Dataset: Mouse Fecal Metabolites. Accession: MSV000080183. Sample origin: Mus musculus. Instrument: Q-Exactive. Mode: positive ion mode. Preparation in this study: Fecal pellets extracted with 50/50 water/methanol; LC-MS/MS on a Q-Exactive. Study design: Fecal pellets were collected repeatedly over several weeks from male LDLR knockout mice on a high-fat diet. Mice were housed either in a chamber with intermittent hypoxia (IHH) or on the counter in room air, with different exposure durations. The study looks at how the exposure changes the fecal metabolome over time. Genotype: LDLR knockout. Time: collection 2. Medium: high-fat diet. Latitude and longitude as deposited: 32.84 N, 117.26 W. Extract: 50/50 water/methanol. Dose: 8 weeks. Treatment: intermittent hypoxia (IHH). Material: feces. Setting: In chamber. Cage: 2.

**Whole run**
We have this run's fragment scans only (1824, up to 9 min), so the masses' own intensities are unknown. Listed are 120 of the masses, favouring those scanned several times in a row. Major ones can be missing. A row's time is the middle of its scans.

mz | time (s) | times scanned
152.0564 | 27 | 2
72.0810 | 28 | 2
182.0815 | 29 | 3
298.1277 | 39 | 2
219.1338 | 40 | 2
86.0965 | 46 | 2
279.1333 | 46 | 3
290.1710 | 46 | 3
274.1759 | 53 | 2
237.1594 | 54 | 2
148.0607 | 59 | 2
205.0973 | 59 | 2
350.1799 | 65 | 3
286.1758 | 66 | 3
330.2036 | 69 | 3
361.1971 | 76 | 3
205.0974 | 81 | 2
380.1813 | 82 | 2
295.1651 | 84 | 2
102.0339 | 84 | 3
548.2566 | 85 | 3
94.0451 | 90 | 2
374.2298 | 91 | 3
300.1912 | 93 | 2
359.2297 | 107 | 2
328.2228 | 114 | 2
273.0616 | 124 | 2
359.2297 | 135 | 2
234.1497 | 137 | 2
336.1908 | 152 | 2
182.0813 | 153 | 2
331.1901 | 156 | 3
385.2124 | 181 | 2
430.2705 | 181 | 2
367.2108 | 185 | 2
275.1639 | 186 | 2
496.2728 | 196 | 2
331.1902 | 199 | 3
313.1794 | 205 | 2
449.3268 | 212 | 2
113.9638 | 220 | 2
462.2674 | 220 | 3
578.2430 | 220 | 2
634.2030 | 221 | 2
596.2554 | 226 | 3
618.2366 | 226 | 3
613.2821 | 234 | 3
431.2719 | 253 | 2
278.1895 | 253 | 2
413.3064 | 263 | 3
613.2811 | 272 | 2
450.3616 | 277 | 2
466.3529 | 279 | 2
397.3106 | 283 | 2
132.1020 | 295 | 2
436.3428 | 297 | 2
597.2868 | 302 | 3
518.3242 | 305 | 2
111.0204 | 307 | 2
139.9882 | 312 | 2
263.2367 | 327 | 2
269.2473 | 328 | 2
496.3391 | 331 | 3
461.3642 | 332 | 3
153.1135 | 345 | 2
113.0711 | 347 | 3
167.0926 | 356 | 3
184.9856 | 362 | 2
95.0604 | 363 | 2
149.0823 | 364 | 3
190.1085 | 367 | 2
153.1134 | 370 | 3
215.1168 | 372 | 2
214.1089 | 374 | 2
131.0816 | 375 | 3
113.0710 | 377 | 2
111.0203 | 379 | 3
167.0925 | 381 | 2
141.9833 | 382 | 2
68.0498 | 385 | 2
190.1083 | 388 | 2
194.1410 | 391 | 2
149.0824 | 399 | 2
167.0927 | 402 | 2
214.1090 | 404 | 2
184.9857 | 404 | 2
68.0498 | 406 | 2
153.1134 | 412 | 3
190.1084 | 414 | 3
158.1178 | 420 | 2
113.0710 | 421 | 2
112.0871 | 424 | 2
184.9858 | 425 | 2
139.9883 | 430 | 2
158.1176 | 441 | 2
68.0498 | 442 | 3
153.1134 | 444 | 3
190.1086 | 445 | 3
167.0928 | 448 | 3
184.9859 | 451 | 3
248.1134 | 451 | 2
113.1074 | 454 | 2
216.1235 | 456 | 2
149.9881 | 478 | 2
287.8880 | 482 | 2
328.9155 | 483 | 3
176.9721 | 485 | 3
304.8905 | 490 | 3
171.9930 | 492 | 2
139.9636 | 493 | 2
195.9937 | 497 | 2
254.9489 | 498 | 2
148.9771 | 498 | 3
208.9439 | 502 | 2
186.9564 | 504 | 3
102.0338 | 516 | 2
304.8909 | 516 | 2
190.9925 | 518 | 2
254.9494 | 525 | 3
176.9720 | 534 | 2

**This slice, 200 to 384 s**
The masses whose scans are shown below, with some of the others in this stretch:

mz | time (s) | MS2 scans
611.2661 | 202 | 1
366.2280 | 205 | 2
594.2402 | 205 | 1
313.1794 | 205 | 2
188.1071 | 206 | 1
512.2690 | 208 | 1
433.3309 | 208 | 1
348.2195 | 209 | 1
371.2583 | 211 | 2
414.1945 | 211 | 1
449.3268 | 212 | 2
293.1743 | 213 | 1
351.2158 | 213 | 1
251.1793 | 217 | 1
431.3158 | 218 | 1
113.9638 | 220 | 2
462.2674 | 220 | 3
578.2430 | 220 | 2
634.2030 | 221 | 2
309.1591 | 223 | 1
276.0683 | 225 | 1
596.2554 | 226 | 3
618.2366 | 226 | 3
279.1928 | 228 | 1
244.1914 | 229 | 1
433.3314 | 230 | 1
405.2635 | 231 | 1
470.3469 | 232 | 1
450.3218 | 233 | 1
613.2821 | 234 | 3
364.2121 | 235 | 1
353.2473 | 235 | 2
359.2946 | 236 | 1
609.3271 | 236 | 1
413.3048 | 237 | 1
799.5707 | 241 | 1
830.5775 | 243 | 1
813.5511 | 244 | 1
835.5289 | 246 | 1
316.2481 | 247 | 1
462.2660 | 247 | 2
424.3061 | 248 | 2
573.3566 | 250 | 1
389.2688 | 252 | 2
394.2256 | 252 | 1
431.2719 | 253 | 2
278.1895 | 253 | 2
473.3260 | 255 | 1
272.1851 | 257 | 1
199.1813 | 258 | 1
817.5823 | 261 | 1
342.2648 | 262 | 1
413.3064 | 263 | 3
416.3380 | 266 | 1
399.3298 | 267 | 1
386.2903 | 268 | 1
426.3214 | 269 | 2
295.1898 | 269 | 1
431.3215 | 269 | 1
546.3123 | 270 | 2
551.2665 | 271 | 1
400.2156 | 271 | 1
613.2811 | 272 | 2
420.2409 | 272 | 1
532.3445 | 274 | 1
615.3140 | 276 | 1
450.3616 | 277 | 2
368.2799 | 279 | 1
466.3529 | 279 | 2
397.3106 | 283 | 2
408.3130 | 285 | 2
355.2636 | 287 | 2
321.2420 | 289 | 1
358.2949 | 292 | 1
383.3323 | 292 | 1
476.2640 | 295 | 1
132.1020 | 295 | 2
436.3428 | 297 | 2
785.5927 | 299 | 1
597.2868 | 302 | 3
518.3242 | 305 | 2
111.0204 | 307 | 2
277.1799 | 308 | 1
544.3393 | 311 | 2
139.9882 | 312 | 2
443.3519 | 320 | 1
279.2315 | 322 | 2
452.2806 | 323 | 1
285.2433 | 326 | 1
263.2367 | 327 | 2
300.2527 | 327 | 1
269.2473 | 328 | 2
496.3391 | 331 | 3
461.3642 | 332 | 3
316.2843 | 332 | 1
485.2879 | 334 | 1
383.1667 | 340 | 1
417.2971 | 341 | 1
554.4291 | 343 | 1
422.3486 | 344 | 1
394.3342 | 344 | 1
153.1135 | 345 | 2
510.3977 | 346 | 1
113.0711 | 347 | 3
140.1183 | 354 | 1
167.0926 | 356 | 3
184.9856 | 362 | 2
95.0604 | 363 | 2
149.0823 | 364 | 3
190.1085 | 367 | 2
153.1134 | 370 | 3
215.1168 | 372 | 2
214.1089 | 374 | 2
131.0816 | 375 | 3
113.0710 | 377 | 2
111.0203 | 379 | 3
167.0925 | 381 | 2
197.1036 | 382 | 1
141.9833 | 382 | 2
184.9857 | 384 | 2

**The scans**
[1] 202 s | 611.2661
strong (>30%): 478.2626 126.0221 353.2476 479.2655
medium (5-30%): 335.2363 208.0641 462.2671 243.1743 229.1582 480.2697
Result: C26H47N2O10S2+; most likely C26H43NO10S2 as [M+NH4]+. No structure assigned.
Annotated peaks:
126.0221: C2H8NO3S+
208.0641: C7H14NO4S+
229.1582: C16H21O+
243.1743: C17H23O+
478.2626: C22H40NO10+ (loss of C4H7NS2)
Ranked candidates for C26H43NO10S2 [M+NH4]+:
Taurocholenate sulfate, CC(C=CC(=O)NCCS(=O)(=O)O)C1CCC2C3C(O)CC4CC(OS(=O)(=O)O)CCC4(C)C3CC(O)C12C, p=10%
CC(CCC(=O)NCCS(=O)(=O)O)C1CCC2C3C(OS(=O)(=O)O)CC4CC(=O)CCC4(C)C3CC(O)C12C (in silico), p=7%
CC(CCC(=O)NCCS(=O)(=O)O)C1CCC2C3C(O)CC4CC(=O)CCC4(C)C3CC(OS(=O)(=O)O)C12C (in silico), p=4%
none of these, p=79%

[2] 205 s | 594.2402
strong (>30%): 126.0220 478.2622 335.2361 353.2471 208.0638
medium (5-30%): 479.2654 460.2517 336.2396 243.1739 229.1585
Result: Comes out with scan 1, and together they fit one molecule, C26H43NO10S2, as [M+NH4]+ there and [M+H]+ here. So this ion is probably C26H44NO10S2+.
Annotated peaks:
126.0220: C2H8NO3S+
208.0638: C7H14NO4S+
229.1585: C16H21O+
243.1739: C17H23O+
335.2361: C24H31O+
353.2471: C24H33O2+
460.2517: C22H38NO9+ (loss of C4H6OS2)
478.2622: C22H40NO10+ (loss of C4H4S2)
Ranked candidates for C26H43NO10S2 [M+H]+:
CC(CCC(=O)NCCS(=O)(=O)O)C1CCC2C3C(OS(=O)(=O)O)CC4CC(=O)CCC4(C)C3CC(O)C12C (in silico), p=8%
CC(CCC(=O)NCCS(=O)(=O)O)C1CCC2C3C(O)C=C4CC(OS(=O)(=O)O)CCC4(C)C3CC(O)C12C, p=7%
CC(CCC(=O)NCCS(=O)(=O)O)C1CCC2C3C(O)CC4CC(=O)CCC4(C)C3CC(OS(=O)(=O)O)C12C (in silico), p=6%
none of these, p=79%

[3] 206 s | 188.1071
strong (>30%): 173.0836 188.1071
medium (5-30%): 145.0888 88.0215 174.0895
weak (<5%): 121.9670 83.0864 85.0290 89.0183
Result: The ion is C12H14NO+.
Annotated peaks:
145.0888: C10H11N+•
173.0836: C11H11NO+•
188.1071: C12H14NO+ precursor

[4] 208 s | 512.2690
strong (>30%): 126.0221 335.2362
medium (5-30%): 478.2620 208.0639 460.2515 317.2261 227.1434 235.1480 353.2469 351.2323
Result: C26H42NO7S+; most likely C26H41NO7S as [M+H]+. No structure assigned. Likely class: Steroids and steroid derivatives.
Annotated peaks:
126.0221: C2H8NO3S+
208.0639: C7H14NO4S+
227.1434: C16H19O+
235.1480: C18H19+
317.2261: C24H29+
335.2362: C24H31O+
351.2323: C24H31O2+
353.2469: C24H33O2+

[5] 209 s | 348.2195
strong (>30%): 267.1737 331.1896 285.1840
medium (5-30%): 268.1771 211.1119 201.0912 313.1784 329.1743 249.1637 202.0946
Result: C20H30NO4+; most likely C20H26O4 as [M+NH4]+. No structure assigned.
Annotated peaks:
201.0912: C13H13O2+ (loss of C7H17NO2)
249.1637: C19H21+
267.1737: C19H23O+
285.1840: C19H25O2+ (loss of CH5NO2)
313.1784: C20H25O3+ (loss of H2O + NH3)
331.1896: C20H27O4+ (loss of NH3)
Ranked candidates for C20H26O4 [M+NH4]+:
15-Hydroxy-7-oxodehydroabietic acid, CC(C)(O)c1ccc2c(c1)C(=O)CC1C(C)(C(=O)O)CCCC21C, p=12%
C=C1C(=O)C23CCC4C(C)(C(=O)O)CCCC4(C)C2=CCC1(O)C3, p=5%
C=C1C(=O)C23CCC4C5(C)CCCC4(OC5=O)C2(C)CCC1(O)C3, p=4%
none of these, p=79%

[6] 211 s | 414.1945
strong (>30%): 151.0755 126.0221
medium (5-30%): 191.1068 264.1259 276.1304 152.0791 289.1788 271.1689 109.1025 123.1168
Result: C20H32NO6S+; most likely C20H31NO6S as [M+H]+. No structure assigned. Likely class: Benzopyrans.
Annotated peaks:
123.1168: C9H15+
126.0221: C2H8NO3S+
151.0755: C9H11O2+
191.1068: C12H15O2+
264.1259: C11H22NO4S+ (loss of C9H10O2)
271.1689: C18H23O2+
289.1788: C18H25O3+ (loss of C2H7NO3S)
Ranked candidates for C20H31NO6S [M+H]+:
Cc1c(O)cc2c(c1C)OC(C)(CCCC(C)C(=O)NCCS(=O)(=O)O)CC2 (in silico), p=19%
none of these, p=81%

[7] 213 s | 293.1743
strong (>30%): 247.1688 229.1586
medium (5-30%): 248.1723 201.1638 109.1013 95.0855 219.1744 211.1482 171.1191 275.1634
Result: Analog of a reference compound (CC(C(=O)O)=C1CCC2(C)CCC(O)C(C)C2C1=O); mass difference +26.0157, +C2H2. Ion C17H25O4+, neutral C17H24O4. Likely change: C2H2 more (two carbons and a double bond). The formula is firmer than the structure.
Annotated peaks:
95.0855: C7H11+ (loss of C10H14O4)
109.1013: C8H13+ (loss of C9H12O4)
201.1638: C15H21+ (loss of C2H4O4)
211.1482: C16H19+
219.1744: C15H23O+ (loss of C2H2O3)
229.1586: C16H21O+ (loss of CH2O2 + H2O)
247.1688: C16H23O2+ (loss of CH2O2)
275.1634: C17H23O3+ (loss of H2O)

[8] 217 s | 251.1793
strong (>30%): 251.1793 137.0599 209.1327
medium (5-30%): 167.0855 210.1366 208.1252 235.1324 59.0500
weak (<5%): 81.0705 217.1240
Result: Neutral losses: C3H6 to 209.1327. Low-mass fragments fit 59.0500 C3H7O+. No formula scored well. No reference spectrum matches.

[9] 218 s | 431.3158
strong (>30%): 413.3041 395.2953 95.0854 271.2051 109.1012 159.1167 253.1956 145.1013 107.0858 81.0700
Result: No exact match. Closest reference: Muricholic acid, CC(CCC(=O)O)C1CCC2C3C(O)C(O)C4CC(O)CCC4(C)C3CCC12C ([M+H-2H2O]+ 373.2737), shifted by +58.0419 (+C3H6O). Ion formula C27H43O4+. Treat the relationship as a lead only.
Annotated peaks:
81.0700: C6H9+
95.0854: C7H11+
107.0858: C8H11+
109.1012: C8H13+
145.1013: C11H13+
159.1167: C12H15+
271.2051: C19H27O+ (loss of C8H16O3)
395.2953: C27H39O2+ (loss of 2 H2O)
413.3041: C27H41O3+ (loss of H2O)

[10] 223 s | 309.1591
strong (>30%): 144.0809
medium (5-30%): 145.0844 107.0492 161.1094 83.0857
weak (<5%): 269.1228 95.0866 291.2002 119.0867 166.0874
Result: Ion formula probably C19H21N2O2+.
Annotated peaks:
83.0857: C6H11+
107.0492: C7H7O+
144.0809: C10H10N+ (loss of C9H11NO2)

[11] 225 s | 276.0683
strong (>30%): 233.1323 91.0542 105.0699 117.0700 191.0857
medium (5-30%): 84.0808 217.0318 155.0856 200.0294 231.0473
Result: Ion formula probably C14H14NO3S+. A better scan would help confirm this.
Annotated peaks:
91.0542: C7H7+ (loss of C7H7NO3S)
105.0699: C8H9+ (loss of C6H5NO3S)
117.0700: C9H9+ (loss of C5H5NO3S)
155.0856: C12H11+ (loss of C2H3NO3S)
200.0294: C12H8OS+•
217.0318: C12H9O2S+ (loss of C2H5NO)
231.0473: C13H11O2S+ (loss of CH3NO)

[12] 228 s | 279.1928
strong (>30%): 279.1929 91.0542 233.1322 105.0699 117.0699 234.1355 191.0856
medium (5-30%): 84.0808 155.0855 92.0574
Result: Ion formula probably C20H24N+. The selected precursor is its M+1 isotope peak.

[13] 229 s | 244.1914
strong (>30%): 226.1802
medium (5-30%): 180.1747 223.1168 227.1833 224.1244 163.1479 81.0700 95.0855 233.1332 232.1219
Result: [M+H]+ of C13H25NO3; a weak lead is N-Undecanoylglycine, CCCCCCCCCCC(=O)NCC(=O)O or something close to it.
Annotated peaks:
81.0700: C6H9+ (loss of C7H17NO3)
95.0855: C7H11+ (loss of C6H15NO3)
163.1479: C12H19+
180.1747: C12H22N+ (loss of CH2O2 + H2O)
226.1802: C13H24NO2+ (loss of H2O)
Ranked candidates for C13H25NO3 [M+H]+:
N-Undecanoylglycine, CCCCCCCCCCC(=O)NCC(=O)O, p=47%
none of these, p=53%

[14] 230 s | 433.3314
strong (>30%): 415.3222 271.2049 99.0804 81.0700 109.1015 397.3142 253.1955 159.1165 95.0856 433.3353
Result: Formula only (level 4): ion C27H45O4+; adduct uncertain.
Annotated peaks:
81.0700: C6H9+
95.0856: C7H11+
99.0804: C6H11O+
109.1015: C8H13+
159.1165: C12H15+
271.2049: C19H27O+ (loss of C8H18O3)
415.3222: C27H43O3+ (loss of H2O)
433.3353: C27H45O4+ precursor

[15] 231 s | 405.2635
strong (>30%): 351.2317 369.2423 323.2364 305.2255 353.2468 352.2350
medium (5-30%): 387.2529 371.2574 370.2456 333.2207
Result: C24H36O5, [M+H]+: 3a-7,12-diketo-cholanic-acid or an isomer (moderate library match). C12CC(=O)C3C(CC(=O)C4(C)C(C(C)CCC(=O)O)CCC34)C1(C)CCC(O)C2.
Annotated peaks:
305.2255: C23H29+
323.2364: C23H31O+
351.2317: C24H31O2+ (loss of 3 H2O)
369.2423: C24H33O3+ (loss of 2 H2O)
387.2529: C24H35O4+ (loss of H2O)

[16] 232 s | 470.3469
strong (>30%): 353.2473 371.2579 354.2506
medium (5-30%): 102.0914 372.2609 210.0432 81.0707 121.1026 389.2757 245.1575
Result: The ion is C26H48NO6+. This ion alone may not settle the call.
Annotated peaks:
81.0707: C6H9+
102.0914: C5H12NO+
353.2473: C24H33O2+
371.2579: C24H35O3+

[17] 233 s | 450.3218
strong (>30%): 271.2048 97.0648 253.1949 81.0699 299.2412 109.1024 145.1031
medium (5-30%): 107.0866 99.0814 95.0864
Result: The ion is C26H44NO5+.
Annotated peaks:
81.0699: C6H9+
95.0864: C7H11+
97.0648: C6H9O+
99.0814: C6H11O+
107.0866: C8H11+
271.2048: C19H27O+ (loss of C7H17NO4)

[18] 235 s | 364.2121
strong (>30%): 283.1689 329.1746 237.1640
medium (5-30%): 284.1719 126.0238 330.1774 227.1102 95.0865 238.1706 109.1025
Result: C20H30NO5+; most likely C20H26O5 as [M+NH4]+. No structure assigned.
Annotated peaks:
95.0865: C7H11+
237.1640: C18H21+
283.1689: C19H23O2+
329.1746: C20H25O4+ (loss of H2O + NH3)
Ranked candidates for C20H26O5 [M+NH4]+:
CC(C(=O)O)c1ccc2c(c1)C(O)CC1C(C)(C(=O)O)CCCC21C (in silico), p=8%
CC(CO)c1ccc2c(c1)C(=O)CC1C(C)(C(=O)O)CCC(O)C21C, p=5%
none of these, p=87%

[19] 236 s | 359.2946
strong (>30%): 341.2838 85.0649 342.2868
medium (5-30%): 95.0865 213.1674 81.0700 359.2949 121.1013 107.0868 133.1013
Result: Neutral losses: H2O to 341.2838. Low-mass fragments fit 133.1013 C10H13+, 121.1013 C9H13+, 95.0865 C7H11+, 81.0700 C6H9+. No formula scored well. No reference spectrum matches.

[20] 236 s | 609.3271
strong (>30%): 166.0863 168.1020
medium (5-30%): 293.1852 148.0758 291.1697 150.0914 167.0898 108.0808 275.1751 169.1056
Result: The ion is C33H45N4O7+.
Annotated peaks:
108.0808: C7H10N+
148.0758: C9H10NO+
150.0914: C9H12NO+
166.0863: C9H12NO2+
168.1020: C9H14NO2+
275.1751: C16H23N2O2+
291.1697: C16H23N2O3+
293.1852: C16H25N2O3+

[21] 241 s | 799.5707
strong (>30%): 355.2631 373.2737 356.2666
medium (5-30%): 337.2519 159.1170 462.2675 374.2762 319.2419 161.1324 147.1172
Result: The ion is C48H79O9+. This ion alone may not settle the call.
Annotated peaks:
147.1172: C11H15+
159.1170: C12H15+
161.1324: C12H17+
319.2419: C24H31+
337.2519: C24H33O+
355.2631: C24H35O2+
373.2737: C24H37O3+

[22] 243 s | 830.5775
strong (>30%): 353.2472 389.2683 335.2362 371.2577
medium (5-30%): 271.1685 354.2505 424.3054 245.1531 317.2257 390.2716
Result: [2M+NH4]+ of C24H38O5; best candidate, uncertain: 3-alpha-7-beta-12-keto, CC(CCC(=O)O)C1CCC2C3C(O)CC4CC(O)CCC4(C)C3CC(=O)C12C. This ion alone may not settle the call.
Annotated peaks:
245.1531: C16H21O2+
271.1685: C18H23O2+
317.2257: C24H29+
335.2362: C24H31O+
353.2472: C24H33O2+
371.2577: C24H35O3+
389.2683: C24H37O4+
424.3054: C24H42NO5+

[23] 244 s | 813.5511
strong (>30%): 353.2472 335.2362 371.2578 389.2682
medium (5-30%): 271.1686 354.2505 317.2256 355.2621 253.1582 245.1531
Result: Appears at about the same time as scan 22, and the two masses fit one molecule, C24H38O5, as [2M+NH4]+ there and [2M+H]+ here. The ion is then C48H77O10+.
Annotated peaks:
245.1531: C16H21O2+
253.1582: C18H21O+
271.1686: C18H23O2+
317.2256: C24H29+
335.2362: C24H31O+
353.2472: C24H33O2+
355.2621: C24H35O2+
371.2578: C24H35O3+
389.2682: C24H37O4+

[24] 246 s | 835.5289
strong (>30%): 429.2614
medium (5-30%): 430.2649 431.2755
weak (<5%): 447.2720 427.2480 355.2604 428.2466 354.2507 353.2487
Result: Comes out with scan 22, and the two masses fit one molecule, C24H38O5, as [2M+NH4]+ there and [2M+Na]+ here. So this ion is probably C48H76NaO10+.

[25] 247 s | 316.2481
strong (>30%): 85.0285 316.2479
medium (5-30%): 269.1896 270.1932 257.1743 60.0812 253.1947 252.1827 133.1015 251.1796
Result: acylcarnitine; CAR 10:0; C17H33NO4; [M+H]+.
Annotated peaks:
60.0812: C3H10N+
85.0285: C4H5O2+
133.1015: C10H13+
257.1743: C14H25O4+ (loss of C3H9N)
316.2479: C17H34NO4+ precursor

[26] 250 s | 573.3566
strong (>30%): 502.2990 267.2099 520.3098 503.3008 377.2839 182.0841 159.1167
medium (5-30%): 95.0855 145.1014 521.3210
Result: C29H53N2O7S+; most likely C29H49NO7S as [M+NH4]+. No structure assigned.
Annotated peaks:
95.0855: C7H11+
145.1014: C11H13+
159.1167: C12H15+
182.0841: C6H16NO3S+
267.2099: C20H27+
502.2990: C29H44NO4S+
520.3098: C29H46NO5S+ (loss of 2 H2O + NH3)

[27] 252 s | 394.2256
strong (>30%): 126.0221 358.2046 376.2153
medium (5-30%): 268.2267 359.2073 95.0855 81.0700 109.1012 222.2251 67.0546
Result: C18H36NO6S+; most likely C18H35NO6S as [M+H]+. No structure assigned. Likely class: Fatty Acyls.
Annotated peaks:
67.0546: C5H7+
81.0700: C6H9+
95.0855: C7H11+
109.1012: C8H13+
126.0221: C2H8NO3S+
268.2267: C16H30NO2+ (loss of C2H6O4S)
358.2046: C18H32NO4S+ (loss of 2 H2O)
376.2153: C18H34NO5S+ (loss of H2O)
Ranked candidates for C18H35NO6S [M+H]+:
O=C(O)CCCCCCCCCCCCCCC(=O)NCCS(=O)(=O)O (in silico), p=19%
none of these, p=81%

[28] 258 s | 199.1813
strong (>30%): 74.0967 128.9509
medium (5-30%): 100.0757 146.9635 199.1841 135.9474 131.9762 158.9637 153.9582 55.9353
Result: C11H23N2O+; most likely C11H22N2O as [M+H]+. No structure assigned.
Annotated peaks:
74.0967: C4H12N+ (loss of C7H11NO)
100.0757: C5H10NO+ (loss of C6H13N)
Ranked candidates for C11H22N2O [M+H]+:
3-cyclohexyl-1,1-diethylurea, CCN(CC)C(=O)NC1CCCCC1, p=45%
none of these, p=55%

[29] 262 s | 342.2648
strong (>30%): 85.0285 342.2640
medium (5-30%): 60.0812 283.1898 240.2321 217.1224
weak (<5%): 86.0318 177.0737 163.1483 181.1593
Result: [M+H]+ of CAR 12:1, C19H35NO4 (rule-based lipid annotation).
Annotated peaks:
60.0812: C3H10N+
85.0285: C4H5O2+
163.1483: C12H19+ (loss of C7H17NO4)
240.2321: C15H30NO+ (loss of C4H6O3)
283.1898: C16H27O4+ (loss of C3H9N)
342.2640: C19H36NO4+ precursor

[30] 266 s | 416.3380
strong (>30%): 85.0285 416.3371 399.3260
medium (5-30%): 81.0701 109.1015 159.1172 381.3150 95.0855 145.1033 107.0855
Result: Lipid: CAR 16:0;O (C23H45NO5, [M+H]+).
Annotated peaks:
81.0701: C6H9+
85.0285: C4H5O2+
95.0855: C7H11+
107.0855: C8H11+
109.1015: C8H13+
159.1172: C12H15+
416.3371: C23H46NO5+ precursor

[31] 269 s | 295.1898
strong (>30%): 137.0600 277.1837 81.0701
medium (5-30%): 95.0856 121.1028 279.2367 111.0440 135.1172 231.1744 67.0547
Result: The ion is C17H27O4+.
Annotated peaks:
67.0547: C5H7+
81.0701: C6H9+
95.0856: C7H11+
111.0440: C6H7O2+ (loss of C11H20O2)
135.1172: C10H15+ (loss of C7H12O4)
137.0600: C8H9O2+ (loss of C9H18O2)
231.1744: C16H23O+ (loss of CH2O2 + H2O)

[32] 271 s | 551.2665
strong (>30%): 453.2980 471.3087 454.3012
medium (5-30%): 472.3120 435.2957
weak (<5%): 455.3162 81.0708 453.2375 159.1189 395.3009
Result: C27H44NaO8S+; most likely C27H44O8S as [M+Na]+. No structure assigned. Likely class: Steroids and steroid derivatives.
Annotated peaks:
81.0708: C6H9+
453.2980: C27H42NaO4+ (loss of H2O4S)
455.3162: C27H44NaO4+ (loss of O4S)
471.3087: C27H44NaO5+ (loss of SO3)

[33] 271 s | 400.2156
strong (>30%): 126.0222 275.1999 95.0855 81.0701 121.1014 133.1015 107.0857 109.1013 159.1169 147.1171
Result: Level 4: C20H33NO5S | [M+H]+.
Annotated peaks:
81.0701: C6H9+
95.0855: C7H11+
107.0857: C8H11+
109.1013: C8H13+
121.1014: C9H13+
126.0222: C2H8NO3S+
133.1015: C10H13+
147.1171: C11H15+
159.1169: C12H15+
275.1999: C18H27O2+ (loss of C2H7NO3S)

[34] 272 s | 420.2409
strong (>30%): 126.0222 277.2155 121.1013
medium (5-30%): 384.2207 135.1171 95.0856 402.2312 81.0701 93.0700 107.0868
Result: C20H38NO6S+; most likely C20H37NO6S as [M+H]+. No structure assigned.
Annotated peaks:
81.0701: C6H9+
93.0700: C7H9+
95.0856: C7H11+
121.1013: C9H13+
126.0222: C2H8NO3S+
135.1171: C10H15+
277.2155: C18H29O2+
384.2207: C20H34NO4S+ (loss of 2 H2O)
402.2312: C20H36NO5S+ (loss of H2O)

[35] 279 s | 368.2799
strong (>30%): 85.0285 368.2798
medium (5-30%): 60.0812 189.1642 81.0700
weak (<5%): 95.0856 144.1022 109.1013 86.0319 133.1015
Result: The ion is C21H38NO4+. Likely class: Fatty Acyls.
Annotated peaks:
60.0812: C3H10N+
81.0700: C6H9+
85.0285: C4H5O2+
95.0856: C7H11+
109.1013: C8H13+
144.1022: C7H14NO2+
189.1642: C14H21+ (loss of C7H17NO4)
368.2798: C21H38NO4+ precursor

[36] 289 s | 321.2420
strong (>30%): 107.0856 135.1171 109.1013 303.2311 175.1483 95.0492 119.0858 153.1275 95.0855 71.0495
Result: Level 3: related to the [M+H-H2O]+ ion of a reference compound, CC(C=O)=CCCC(C)C1CCC(C)C12CC=C(C)C(O)C2, with +H2O2 (+34.0055 Da). Ion formula C20H33O3+. Treat the relationship as a lead only.
Annotated peaks:
71.0495: C4H7O+
95.0855: C7H11+
107.0856: C8H11+
109.1013: C8H13+
119.0858: C9H11+
135.1171: C10H15+ (loss of C10H18O3)
175.1483: C13H19+ (loss of C7H14O3)
303.2311: C20H31O2+ (loss of H2O)

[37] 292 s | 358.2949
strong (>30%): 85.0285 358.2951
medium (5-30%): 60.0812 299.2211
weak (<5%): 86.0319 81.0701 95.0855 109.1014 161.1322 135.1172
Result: CAR 13:0, C20H39NO4, [M+H]+; acylcarnitine by its class-specific fragments.
Annotated peaks:
60.0812: C3H10N+
81.0701: C6H9+
85.0285: C4H5O2+
95.0855: C7H11+
299.2211: C17H31O4+ (loss of C3H9N)
358.2951: C20H40NO4+ precursor

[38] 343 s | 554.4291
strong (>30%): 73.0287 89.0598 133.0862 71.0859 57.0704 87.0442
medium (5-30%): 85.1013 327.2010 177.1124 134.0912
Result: C28H60NO9+; most likely C28H56O9 as [M+NH4]+. No structure assigned.
Annotated peaks:
57.0704: C4H9+
71.0859: C5H11+
73.0287: C3H5O2+
85.1013: C6H13+
87.0442: C4H7O2+
89.0598: C4H9O2+
133.0862: C6H13O3+
177.1124: C8H17O4+
327.2010: C14H31O8+
Ranked candidates for C28H56O9 [M+NH4]+:
CCCCCCCCCCCCCC(=O)OCCOCCOCCOCCOCCOCCOCCO, p=25%
none of these, p=75%

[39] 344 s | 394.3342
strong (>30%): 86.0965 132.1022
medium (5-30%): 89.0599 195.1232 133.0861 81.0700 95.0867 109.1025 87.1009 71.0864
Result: C24H43NO3, [M+H]+: FA 18:2 amide of leucine or an isomer (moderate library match).
Annotated peaks:
81.0700: C6H9+
86.0965: C5H12N+
132.1022: C6H14NO2+

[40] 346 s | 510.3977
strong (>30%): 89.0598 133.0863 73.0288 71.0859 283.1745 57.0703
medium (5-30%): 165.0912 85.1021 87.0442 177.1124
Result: C26H56NO8+; most likely C26H52O8 as [M+NH4]+. No structure assigned. Likely class: Carboxylic acids and derivatives.
Annotated peaks:
57.0703: C4H9+
71.0859: C5H11+
73.0288: C3H5O2+
85.1021: C6H13+
87.0442: C4H7O2+
89.0598: C4H9O2+
133.0863: C6H13O3+
165.0912: C10H13O2+
177.1124: C8H17O4+
283.1745: C12H27O7+
Ranked candidates for C26H52O8 [M+NH4]+:
CCCCCCCCCCCCCOCCOCCOCCOCCOCCOCCOC=O (in silico), p=5%
CCCCCCCCCCCCCC(=O)OCCOCCOCCOCCOCCOCCO, p=5%
none of these, p=90%

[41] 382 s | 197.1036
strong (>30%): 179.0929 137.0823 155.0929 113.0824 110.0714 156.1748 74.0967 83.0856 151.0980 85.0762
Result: C8H13N4O2+; most likely C8H12N4O2 as [M+H]+. No structure assigned.
Annotated peaks:
83.0856: C6H11+ (loss of C2H2N4O2)
85.0762: C4H9N2+ (loss of C4H4N2O2)
110.0714: C5H8N3+ (loss of C3H5NO2)
113.0824: C4H9N4+ (loss of C4H4O2)
137.0823: C6H9N4+ (loss of C2H4O2)
151.0980: C7H11N4+ (loss of CH2O2)
155.0929: C6H11N4O+ (loss of C2H2O)
179.0929: C8H11N4O+ (loss of H2O)

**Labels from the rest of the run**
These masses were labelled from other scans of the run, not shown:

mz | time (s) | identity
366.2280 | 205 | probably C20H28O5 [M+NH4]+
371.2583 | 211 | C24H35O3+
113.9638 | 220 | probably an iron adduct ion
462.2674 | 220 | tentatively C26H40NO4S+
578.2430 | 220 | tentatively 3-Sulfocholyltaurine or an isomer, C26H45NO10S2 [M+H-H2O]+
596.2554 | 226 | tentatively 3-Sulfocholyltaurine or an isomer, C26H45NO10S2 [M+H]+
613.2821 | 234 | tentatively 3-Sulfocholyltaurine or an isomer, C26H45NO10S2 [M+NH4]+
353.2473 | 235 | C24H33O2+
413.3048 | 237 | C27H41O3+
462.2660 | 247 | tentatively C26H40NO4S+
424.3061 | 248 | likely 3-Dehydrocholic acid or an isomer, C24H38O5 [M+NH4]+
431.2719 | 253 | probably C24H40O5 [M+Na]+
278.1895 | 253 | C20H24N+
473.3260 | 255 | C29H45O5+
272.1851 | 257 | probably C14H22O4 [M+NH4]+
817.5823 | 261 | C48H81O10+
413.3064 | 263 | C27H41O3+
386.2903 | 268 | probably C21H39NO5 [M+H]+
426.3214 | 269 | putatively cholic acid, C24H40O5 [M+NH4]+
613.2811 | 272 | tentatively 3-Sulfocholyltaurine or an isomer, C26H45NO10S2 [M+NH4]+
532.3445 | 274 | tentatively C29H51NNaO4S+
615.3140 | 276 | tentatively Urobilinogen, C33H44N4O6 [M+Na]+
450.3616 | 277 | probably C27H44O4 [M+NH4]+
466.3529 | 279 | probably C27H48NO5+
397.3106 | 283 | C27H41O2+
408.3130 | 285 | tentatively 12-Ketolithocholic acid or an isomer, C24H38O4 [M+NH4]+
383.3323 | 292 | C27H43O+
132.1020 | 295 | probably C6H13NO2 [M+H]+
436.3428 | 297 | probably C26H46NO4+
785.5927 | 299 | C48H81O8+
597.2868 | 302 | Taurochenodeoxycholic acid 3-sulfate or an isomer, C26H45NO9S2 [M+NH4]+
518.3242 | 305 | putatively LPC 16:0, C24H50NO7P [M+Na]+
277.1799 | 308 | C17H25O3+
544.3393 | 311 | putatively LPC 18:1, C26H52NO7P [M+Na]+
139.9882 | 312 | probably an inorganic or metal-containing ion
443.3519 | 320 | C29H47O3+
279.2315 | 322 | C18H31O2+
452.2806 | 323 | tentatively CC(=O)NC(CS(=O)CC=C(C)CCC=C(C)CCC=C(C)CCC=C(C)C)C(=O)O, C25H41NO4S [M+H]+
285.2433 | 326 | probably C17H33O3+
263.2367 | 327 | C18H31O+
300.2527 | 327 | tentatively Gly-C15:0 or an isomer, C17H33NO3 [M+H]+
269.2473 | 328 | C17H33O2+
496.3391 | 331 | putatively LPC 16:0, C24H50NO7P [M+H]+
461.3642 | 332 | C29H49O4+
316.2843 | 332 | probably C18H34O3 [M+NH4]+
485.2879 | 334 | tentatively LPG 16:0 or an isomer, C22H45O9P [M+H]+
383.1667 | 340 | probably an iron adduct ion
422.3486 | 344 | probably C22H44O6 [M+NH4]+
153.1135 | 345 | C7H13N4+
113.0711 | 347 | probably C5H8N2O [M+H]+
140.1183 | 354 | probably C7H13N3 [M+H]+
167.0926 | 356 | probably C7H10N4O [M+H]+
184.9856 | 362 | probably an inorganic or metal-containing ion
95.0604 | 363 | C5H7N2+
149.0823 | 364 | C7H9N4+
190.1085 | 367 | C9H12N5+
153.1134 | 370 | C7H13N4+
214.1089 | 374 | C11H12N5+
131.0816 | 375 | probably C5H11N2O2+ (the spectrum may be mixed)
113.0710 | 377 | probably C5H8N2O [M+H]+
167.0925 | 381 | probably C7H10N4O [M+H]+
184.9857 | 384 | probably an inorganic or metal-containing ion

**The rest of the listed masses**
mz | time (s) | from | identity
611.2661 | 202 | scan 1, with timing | probably [M+NH4]+ of the molecule that gives 594.2402 (C26H43NO10S2)
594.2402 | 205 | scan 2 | probably C26H43NO10S2 [M+H]+
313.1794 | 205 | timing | probably [M+H-2H2O]+ of the molecule that gives 366.2280 (C20H28O5)
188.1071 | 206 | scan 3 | C12H14NO+
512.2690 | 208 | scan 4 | probably C26H41NO7S [M+H]+
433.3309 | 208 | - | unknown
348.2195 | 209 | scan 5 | probably C20H26O4 [M+NH4]+
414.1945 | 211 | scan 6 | probably C20H31NO6S [M+H]+
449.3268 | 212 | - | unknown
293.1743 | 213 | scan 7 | C17H25O4+
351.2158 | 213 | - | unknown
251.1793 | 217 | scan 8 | unknown
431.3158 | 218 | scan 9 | C27H43O4+
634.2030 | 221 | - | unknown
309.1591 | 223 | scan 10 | tentatively C19H21N2O2+
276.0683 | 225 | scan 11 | tentatively C14H14NO3S+
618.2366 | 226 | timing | probably [M+Na]+ of the molecule that gives 596.2554 (tentatively 3-Sulfocholyltaurine or an isomer)
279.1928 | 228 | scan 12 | perhaps an isotope peak of C20H24N+
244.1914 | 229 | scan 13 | tentatively N-Undecanoylglycine or an isomer, C13H25NO3 [M+H]+
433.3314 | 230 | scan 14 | C27H45O4+
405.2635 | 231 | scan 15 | tentatively 3a-7,12-diketo-cholanic-acid or an isomer, C24H36O5 [M+H]+
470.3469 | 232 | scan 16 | probably C26H48NO6+
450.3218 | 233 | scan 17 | C26H44NO5+
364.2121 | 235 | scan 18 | probably C20H26O5 [M+NH4]+
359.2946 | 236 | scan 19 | unknown
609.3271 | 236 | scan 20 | C33H45N4O7+
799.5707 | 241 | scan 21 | probably C48H79O9+
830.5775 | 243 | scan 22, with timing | tentatively 3-alpha-7-beta-12-keto, C24H38O5 [2M+NH4]+, though it may just be [2M+NH4]+ of the molecule that gives 424.3061 (likely 3-Dehydrocholic acid or an isomer)
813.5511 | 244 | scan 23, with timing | probably [2M+H]+ of the molecule that gives 424.3061 (likely 3-Dehydrocholic acid or an isomer)
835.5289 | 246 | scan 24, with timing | probably [2M+Na]+ of the molecule that gives 424.3061 (likely 3-Dehydrocholic acid or an isomer)
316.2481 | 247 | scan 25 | CAR 10:0, C17H33NO4 [M+H]+
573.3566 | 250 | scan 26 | probably C29H49NO7S [M+NH4]+
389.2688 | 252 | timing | probably [M+H-H2O]+ of the molecule that gives 424.3061 (likely 3-Dehydrocholic acid or an isomer)
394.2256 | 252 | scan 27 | probably C18H35NO6S [M+H]+
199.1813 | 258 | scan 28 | probably C11H22N2O [M+H]+
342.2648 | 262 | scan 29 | CAR 12:1, C19H35NO4 [M+H]+
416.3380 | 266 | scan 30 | CAR 16:0;O, C23H45NO5 [M+H]+
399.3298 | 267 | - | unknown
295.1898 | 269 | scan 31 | C17H27O4+
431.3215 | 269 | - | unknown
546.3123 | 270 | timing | probably [M+NH4]+ of the molecule that gives 551.2665 (C27H44O8S)
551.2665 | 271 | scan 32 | probably C27H44O8S [M+Na]+
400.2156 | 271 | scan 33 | probably C20H33NO5S [M+H]+
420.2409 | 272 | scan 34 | probably C20H37NO6S [M+H]+
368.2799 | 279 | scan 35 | C21H38NO4+
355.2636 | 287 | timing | probably [M+H-2H2O]+ of the molecule that gives 408.3130 (tentatively 12-Ketolithocholic acid or an isomer)
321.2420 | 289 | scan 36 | C20H33O3+
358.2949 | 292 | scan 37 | CAR 13:0, C20H39NO4 [M+H]+
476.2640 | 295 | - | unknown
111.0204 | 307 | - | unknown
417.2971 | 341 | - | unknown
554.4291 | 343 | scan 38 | probably C28H56O9 [M+NH4]+
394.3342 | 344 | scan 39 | tentatively FA 18:2 amide of leucine or an isomer, C24H43NO3 [M+H]+
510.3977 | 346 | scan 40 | probably C26H52O8 [M+NH4]+
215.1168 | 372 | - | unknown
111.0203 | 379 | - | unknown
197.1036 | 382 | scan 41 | probably C8H12N4O2 [M+H]+
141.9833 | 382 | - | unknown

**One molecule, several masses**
- At 205 s, 2 masses probably come from one molecule, C20H28O5: 366.2280 [M+NH4]+ and 313.1794 [M+H-2H2O]+.
- At 205 s, 2 masses probably come from one molecule, C26H43NO10S2: 594.2402 [M+H]+ and 611.2661 [M+NH4]+.
- At 226 s, 2 masses probably come from one molecule, tentatively 3-Sulfocholyltaurine or an isomer (C26H45NO10S2): 596.2554 [M+H]+ and 618.2366 [M+Na]+.
- At 248 s, 4 masses probably come from one molecule, likely 3-Dehydrocholic acid or an isomer (C24H38O5): 424.3061 [M+NH4]+, 389.2688 [M+H-H2O]+, 813.5511 [2M+H]+ and 835.5289 [2M+Na]+.
- At 271 s, 2 masses probably come from one molecule, C27H44O8S: 551.2665 [M+Na]+ and 546.3123 [M+NH4]+.
- At 285 s, 2 masses probably come from one molecule, tentatively 12-Ketolithocholic acid or an isomer (C24H38O4): 408.3130 [M+NH4]+ and 355.2636 [M+H-2H2O]+.